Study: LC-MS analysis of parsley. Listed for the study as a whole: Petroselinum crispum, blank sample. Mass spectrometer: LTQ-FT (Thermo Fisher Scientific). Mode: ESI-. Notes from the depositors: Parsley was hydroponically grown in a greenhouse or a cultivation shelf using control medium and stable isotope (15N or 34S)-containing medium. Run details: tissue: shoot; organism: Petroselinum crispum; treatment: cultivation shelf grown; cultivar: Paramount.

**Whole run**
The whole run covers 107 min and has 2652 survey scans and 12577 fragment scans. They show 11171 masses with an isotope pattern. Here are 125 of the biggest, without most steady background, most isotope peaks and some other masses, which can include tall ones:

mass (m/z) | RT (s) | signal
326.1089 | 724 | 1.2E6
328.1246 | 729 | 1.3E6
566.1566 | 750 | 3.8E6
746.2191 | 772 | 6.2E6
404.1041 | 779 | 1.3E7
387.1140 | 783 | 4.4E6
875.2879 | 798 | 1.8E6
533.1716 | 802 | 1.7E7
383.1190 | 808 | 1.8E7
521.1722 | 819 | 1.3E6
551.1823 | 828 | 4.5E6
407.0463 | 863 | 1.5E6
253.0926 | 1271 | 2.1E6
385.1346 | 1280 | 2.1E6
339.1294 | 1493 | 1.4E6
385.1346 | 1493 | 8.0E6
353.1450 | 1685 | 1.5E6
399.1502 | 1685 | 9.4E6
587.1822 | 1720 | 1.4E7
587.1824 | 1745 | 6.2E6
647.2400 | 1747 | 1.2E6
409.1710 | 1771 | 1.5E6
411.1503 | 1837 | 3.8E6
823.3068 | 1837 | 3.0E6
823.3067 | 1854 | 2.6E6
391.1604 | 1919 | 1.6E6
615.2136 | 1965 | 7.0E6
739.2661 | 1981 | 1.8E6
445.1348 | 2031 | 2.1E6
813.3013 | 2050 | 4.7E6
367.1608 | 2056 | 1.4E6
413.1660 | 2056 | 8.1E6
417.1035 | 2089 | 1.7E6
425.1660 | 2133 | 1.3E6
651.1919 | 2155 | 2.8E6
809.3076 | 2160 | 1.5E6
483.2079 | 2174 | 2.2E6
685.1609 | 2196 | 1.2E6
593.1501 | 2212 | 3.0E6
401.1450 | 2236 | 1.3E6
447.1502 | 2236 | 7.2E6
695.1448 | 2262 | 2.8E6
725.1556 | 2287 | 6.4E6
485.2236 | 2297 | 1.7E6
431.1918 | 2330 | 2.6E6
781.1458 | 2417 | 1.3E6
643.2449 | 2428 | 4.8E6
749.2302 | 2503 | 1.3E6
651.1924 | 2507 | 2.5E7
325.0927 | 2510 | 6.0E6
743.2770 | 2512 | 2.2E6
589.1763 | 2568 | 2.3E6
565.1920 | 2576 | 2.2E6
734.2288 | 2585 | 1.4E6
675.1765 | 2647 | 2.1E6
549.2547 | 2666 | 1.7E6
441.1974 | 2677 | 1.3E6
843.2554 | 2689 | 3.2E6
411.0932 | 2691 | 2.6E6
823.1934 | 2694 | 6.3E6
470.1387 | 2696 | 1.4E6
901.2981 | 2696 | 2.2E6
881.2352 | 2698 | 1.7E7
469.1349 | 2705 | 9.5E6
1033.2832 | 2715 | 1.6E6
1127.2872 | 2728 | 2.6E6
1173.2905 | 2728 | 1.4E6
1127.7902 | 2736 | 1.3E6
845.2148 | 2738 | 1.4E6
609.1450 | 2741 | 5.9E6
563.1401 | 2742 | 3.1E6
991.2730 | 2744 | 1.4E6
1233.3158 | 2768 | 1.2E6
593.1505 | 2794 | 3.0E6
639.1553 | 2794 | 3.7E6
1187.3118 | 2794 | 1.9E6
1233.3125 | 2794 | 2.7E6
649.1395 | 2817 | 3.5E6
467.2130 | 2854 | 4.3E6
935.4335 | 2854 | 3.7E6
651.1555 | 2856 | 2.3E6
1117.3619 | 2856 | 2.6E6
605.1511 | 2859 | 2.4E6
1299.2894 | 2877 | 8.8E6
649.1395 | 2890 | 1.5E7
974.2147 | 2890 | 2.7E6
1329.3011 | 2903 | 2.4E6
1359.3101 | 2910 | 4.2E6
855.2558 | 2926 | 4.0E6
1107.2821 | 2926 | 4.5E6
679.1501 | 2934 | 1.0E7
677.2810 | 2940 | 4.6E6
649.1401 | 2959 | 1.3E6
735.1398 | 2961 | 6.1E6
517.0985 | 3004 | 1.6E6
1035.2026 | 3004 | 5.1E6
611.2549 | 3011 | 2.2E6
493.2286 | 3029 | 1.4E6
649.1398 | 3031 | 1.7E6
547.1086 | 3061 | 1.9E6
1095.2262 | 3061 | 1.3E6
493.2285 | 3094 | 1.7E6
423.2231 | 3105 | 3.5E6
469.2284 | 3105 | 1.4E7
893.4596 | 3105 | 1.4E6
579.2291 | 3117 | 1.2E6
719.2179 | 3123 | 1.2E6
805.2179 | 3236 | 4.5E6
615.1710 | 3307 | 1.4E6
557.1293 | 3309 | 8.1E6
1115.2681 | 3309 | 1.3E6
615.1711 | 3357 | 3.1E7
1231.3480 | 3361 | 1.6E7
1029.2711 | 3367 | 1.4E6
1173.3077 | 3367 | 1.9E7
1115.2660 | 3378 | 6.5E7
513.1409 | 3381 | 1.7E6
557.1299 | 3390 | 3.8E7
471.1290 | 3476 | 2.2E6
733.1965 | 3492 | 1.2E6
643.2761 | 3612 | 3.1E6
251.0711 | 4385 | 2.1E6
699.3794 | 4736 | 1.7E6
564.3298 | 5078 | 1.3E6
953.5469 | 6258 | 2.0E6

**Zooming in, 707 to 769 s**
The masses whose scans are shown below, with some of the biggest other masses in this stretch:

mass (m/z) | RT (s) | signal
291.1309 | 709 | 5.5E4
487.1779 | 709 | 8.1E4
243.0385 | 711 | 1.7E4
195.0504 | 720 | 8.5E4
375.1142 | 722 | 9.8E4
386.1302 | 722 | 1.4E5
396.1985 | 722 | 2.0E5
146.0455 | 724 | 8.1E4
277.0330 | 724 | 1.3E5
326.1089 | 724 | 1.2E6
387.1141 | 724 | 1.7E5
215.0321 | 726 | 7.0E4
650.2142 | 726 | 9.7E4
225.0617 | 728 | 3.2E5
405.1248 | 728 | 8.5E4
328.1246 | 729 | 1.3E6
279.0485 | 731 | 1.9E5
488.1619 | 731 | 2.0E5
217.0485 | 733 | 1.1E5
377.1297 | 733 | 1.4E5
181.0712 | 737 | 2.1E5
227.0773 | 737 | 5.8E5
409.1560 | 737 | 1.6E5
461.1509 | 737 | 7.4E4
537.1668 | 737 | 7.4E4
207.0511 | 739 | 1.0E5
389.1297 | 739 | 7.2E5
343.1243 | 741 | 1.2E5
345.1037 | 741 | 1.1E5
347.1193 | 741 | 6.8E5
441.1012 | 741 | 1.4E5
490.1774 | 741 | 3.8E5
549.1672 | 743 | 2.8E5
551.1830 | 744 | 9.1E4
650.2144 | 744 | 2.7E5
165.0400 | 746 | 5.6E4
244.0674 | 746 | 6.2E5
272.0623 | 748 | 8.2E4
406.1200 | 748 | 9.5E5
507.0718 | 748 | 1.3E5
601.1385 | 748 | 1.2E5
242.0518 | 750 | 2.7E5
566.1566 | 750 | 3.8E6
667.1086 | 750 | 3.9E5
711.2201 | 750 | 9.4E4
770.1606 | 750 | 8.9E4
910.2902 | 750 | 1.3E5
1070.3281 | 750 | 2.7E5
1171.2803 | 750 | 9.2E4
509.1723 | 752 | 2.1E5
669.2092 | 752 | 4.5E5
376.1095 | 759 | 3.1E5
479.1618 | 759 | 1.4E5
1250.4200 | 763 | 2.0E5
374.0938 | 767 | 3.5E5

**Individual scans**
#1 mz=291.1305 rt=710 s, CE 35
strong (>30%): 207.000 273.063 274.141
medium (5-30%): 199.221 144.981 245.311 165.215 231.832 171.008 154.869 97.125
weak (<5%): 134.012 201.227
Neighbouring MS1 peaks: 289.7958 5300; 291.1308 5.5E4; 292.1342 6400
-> The ion is C10H19N4O6-. A better scan would help confirm this. Some main peaks are unassigned, so the spectrum may be mixed.

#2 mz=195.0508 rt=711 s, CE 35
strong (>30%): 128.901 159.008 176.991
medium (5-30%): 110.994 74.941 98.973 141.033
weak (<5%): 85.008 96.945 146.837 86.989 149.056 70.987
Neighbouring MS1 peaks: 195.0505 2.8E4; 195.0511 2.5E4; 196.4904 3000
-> Best ion formula, uncertain: C6H11O7-. A better scan would help confirm this. Some main peaks are unassigned, so the spectrum may be mixed.

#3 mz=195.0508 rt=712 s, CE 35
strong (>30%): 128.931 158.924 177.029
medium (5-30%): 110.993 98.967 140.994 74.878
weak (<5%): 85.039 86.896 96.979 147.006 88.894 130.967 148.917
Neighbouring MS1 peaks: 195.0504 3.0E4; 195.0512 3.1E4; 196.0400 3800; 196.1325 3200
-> Best ion formula, uncertain: C6H11O7-. A better scan would help confirm this. Some main peaks are unassigned, so the spectrum may be mixed.

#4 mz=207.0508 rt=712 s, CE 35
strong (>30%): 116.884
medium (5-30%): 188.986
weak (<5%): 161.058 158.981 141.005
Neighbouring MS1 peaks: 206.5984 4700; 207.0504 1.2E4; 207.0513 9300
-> Best ion formula, uncertain: C7H11O7-. Some main peaks are unassigned, so the spectrum may be mixed. The spectrum may be mixed.

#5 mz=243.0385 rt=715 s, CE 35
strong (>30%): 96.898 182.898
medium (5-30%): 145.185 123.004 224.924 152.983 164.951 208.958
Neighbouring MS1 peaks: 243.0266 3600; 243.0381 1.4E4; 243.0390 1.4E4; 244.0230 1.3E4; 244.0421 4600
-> Likely inorganic or metal-containing ion. The spectrum may be mixed.

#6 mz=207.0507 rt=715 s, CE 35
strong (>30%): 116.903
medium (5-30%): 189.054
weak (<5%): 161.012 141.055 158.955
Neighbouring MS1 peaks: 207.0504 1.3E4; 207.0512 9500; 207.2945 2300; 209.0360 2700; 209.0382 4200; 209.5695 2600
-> Best ion formula, uncertain: C7H11O7-. This ion alone may not settle the call. Some main peaks are unassigned, so the spectrum may be mixed.

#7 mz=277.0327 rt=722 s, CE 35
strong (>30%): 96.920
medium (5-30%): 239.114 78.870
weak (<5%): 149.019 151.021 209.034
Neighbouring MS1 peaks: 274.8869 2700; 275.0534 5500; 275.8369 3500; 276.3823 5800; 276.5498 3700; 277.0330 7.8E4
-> Likely inorganic or metal-containing ion.

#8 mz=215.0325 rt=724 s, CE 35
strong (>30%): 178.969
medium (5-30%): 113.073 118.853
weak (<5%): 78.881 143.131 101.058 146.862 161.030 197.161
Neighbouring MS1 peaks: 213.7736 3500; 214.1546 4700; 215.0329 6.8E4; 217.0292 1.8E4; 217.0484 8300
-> Best ion formula, uncertain: C5H12O7P-. Some main peaks are unassigned, so the spectrum may be mixed.

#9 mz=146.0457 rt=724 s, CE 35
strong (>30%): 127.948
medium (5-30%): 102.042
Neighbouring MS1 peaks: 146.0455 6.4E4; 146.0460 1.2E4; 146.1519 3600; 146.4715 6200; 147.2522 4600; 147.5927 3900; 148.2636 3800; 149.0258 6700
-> Best ion formula, uncertain: C5H8NO4-. A better scan would help confirm this. Some main peaks are unassigned, so the spectrum may be mixed.

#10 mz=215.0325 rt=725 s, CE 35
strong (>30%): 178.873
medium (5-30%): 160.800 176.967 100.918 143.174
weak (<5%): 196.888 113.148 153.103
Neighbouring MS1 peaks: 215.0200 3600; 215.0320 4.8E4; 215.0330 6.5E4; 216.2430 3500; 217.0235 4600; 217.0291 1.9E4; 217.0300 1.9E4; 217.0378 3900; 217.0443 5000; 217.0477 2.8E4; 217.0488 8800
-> Best ion formula, uncertain: C5H12O7P-. Some main peaks are unassigned, so the spectrum may be mixed.

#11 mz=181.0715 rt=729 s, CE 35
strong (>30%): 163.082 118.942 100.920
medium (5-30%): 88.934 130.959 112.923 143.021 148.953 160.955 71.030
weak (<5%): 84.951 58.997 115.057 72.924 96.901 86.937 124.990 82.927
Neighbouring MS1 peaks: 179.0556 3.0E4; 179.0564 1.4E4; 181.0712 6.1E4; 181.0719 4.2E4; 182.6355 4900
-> Best ion formula, uncertain: C6H13O6-. A better scan would help confirm this. Some main peaks are unassigned, so the spectrum may be mixed.

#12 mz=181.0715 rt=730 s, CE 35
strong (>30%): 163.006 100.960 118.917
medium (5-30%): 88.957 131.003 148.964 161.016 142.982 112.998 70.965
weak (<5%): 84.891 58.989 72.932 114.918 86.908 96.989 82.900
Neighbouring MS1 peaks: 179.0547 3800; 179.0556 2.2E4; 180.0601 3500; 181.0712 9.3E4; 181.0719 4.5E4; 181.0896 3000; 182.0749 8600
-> Best ion formula, uncertain: C6H13O6-. A better scan would help confirm this. Some main peaks are unassigned, so the spectrum may be mixed.

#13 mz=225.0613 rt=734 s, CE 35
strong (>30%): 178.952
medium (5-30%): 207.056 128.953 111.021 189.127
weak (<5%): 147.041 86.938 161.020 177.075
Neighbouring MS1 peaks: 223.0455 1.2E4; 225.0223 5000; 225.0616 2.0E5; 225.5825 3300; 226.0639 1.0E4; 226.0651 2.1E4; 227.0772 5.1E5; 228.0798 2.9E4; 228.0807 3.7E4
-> Best ion formula, uncertain: C7H13O8-. A better scan would help confirm this. Some main peaks are unassigned, so the spectrum may be mixed.

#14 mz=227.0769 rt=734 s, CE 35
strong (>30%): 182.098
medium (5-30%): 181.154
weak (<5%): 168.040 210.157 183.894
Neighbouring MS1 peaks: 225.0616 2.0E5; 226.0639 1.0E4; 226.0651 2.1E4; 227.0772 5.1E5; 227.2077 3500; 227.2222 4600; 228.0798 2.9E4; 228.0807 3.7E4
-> Appears at about the same time as scan 11, and the two masses fit one molecule, C6H14O6, as [M-H]- there and [M+HCOO]- here. The ion is then C7H15O8-.

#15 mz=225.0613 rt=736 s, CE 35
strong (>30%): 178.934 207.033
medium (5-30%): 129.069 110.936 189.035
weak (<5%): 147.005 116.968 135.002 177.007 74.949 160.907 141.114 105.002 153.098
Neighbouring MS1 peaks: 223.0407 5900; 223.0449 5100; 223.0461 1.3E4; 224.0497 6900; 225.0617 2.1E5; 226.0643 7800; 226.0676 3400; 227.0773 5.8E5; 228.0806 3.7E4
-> Best ion formula, uncertain: C7H13O8-. A better scan would help confirm this. Some main peaks are unassigned, so the spectrum may be mixed.

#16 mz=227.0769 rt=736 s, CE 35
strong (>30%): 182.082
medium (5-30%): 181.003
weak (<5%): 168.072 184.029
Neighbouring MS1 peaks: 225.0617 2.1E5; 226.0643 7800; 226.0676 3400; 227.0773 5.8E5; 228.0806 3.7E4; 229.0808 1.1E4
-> Elutes with scan 11, and the two masses fit one molecule, C6H14O6, as [M-H]- there and [M+HCOO]- here. That would make the ion C7H15O8-.

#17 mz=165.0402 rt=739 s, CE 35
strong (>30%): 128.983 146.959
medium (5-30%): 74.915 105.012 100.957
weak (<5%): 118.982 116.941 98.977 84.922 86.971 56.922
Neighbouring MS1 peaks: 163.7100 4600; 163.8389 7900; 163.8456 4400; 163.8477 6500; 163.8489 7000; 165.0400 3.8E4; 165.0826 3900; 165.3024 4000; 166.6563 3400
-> Best ion formula, uncertain: C5H9O6-. Some main peaks are unassigned, so the spectrum may be mixed.

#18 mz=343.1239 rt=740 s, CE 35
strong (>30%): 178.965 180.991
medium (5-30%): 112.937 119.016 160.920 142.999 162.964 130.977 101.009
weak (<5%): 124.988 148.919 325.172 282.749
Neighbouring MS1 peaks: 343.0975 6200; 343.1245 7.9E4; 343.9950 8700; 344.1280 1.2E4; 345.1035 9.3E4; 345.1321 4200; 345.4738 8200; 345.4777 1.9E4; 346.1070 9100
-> Best ion formula, uncertain: C12H23O11-. A better scan would help confirm this. Some main peaks are unassigned, so the spectrum may be mixed.

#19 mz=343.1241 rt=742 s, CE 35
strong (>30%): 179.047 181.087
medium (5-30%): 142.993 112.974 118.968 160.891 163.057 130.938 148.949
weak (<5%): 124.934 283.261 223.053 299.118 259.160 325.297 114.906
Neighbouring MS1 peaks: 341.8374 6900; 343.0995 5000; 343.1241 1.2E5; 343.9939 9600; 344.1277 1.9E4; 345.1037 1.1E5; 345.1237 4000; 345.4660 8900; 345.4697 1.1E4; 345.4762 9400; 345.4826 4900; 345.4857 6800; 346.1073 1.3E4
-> Best ion formula, uncertain: C12H23O11-. A better scan would help confirm this. Some main peaks are unassigned, so the spectrum may be mixed.

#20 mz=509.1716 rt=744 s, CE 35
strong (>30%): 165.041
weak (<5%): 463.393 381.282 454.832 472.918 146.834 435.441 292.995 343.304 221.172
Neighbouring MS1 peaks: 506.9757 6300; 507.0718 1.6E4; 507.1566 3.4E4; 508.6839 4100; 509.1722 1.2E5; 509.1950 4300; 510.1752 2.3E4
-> Ranked ion formulas (unconfirmed): C30H25N2O6-, score 0.27.

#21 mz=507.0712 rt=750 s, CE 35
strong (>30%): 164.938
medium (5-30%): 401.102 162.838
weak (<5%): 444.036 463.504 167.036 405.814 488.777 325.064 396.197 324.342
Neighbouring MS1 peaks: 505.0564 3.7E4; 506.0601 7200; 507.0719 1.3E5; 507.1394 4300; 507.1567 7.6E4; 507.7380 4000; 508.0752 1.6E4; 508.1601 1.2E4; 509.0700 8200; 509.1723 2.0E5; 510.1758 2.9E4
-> Likely inorganic or metal-containing ion.

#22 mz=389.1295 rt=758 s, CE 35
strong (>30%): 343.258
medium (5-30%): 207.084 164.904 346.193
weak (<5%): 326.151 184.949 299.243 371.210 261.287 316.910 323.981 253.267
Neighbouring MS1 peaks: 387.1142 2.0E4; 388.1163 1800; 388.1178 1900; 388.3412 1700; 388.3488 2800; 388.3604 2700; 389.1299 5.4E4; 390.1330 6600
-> Best ion formula, uncertain: C13H25O13-. This ion alone may not settle the call. Some main peaks are unassigned, so the spectrum may be mixed.

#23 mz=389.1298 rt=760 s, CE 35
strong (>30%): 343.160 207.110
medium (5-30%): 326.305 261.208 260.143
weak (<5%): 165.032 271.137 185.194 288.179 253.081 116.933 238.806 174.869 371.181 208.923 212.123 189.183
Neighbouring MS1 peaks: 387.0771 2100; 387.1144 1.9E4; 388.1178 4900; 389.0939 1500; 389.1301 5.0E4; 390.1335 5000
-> Best ion formula, uncertain: C13H25O13-. This ion alone may not settle the call. Some main peaks are unassigned, so the spectrum may be mixed.

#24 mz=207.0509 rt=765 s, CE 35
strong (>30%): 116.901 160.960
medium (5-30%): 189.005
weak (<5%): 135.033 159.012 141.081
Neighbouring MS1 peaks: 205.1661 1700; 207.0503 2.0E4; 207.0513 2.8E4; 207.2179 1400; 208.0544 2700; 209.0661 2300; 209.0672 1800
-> Best ion formula, uncertain: C7H11O7-. A better scan would help confirm this. Some main peaks are unassigned, so the spectrum may be mixed.

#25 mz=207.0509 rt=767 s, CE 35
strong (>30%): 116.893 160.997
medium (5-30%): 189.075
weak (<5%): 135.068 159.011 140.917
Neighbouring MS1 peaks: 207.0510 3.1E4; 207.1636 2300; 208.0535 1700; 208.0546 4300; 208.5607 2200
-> Best ion formula, uncertain: C7H11O7-. Some main peaks are unassigned, so the spectrum may be mixed.

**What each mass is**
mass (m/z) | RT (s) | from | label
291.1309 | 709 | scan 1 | probably C10H19N4O6- (the spectrum may be mixed)
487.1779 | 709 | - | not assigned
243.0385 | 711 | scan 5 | probably an inorganic or metal-containing ion
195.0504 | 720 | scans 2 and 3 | tentatively C6H11O7- (the spectrum may be mixed)
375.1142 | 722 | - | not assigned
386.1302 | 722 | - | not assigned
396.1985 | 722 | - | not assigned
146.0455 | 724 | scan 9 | tentatively C5H8NO4- (the spectrum may be mixed)
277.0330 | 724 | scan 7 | probably an inorganic or metal-containing ion
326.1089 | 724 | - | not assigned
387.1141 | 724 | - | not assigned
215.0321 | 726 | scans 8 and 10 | tentatively C5H12O7P- (the spectrum may be mixed)
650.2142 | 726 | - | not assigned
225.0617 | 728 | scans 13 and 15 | tentatively C7H13O8- (the spectrum may be mixed)
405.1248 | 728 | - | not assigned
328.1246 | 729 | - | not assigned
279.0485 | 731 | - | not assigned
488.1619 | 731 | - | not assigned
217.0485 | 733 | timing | probably [M+Cl]- of the molecule that gives 227.0773 (tentatively C6H14O6)
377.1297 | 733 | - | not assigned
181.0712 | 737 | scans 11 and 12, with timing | probably [M-H]- of the molecule that gives 227.0773 (tentatively C6H14O6)
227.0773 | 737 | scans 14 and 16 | tentatively C7H15O8- (the spectrum may be mixed), which with 181.0712 and 217.0485 fits [M+HCOO]- of C6H14O6
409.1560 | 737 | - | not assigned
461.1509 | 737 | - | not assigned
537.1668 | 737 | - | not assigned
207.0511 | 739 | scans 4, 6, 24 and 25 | tentatively C7H11O7- (the spectrum may be mixed)
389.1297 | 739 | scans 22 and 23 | tentatively C13H25O13- (the spectrum may be mixed)
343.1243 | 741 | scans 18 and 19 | tentatively C12H23O11- (the spectrum may be mixed)
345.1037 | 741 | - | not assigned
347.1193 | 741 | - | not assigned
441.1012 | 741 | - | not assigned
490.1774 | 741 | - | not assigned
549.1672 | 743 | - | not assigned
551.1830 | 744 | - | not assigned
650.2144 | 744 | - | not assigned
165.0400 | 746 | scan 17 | tentatively C5H9O6- (the spectrum may be mixed)
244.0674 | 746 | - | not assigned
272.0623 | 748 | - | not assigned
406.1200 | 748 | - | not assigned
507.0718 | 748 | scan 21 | probably an inorganic or metal-containing ion
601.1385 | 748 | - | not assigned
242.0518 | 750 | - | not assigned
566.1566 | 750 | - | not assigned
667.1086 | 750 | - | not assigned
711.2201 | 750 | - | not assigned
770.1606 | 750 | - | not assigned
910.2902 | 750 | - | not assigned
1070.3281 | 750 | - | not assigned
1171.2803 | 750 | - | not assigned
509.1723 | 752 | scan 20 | not assigned
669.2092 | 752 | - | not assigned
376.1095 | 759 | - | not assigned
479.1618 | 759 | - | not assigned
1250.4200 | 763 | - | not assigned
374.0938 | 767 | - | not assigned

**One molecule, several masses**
- At 737 s, 3 masses probably come from one molecule, C6H14O6: 227.0773 [M+HCOO]-, 181.0712 [M-H]- and 217.0485 [M+Cl]-.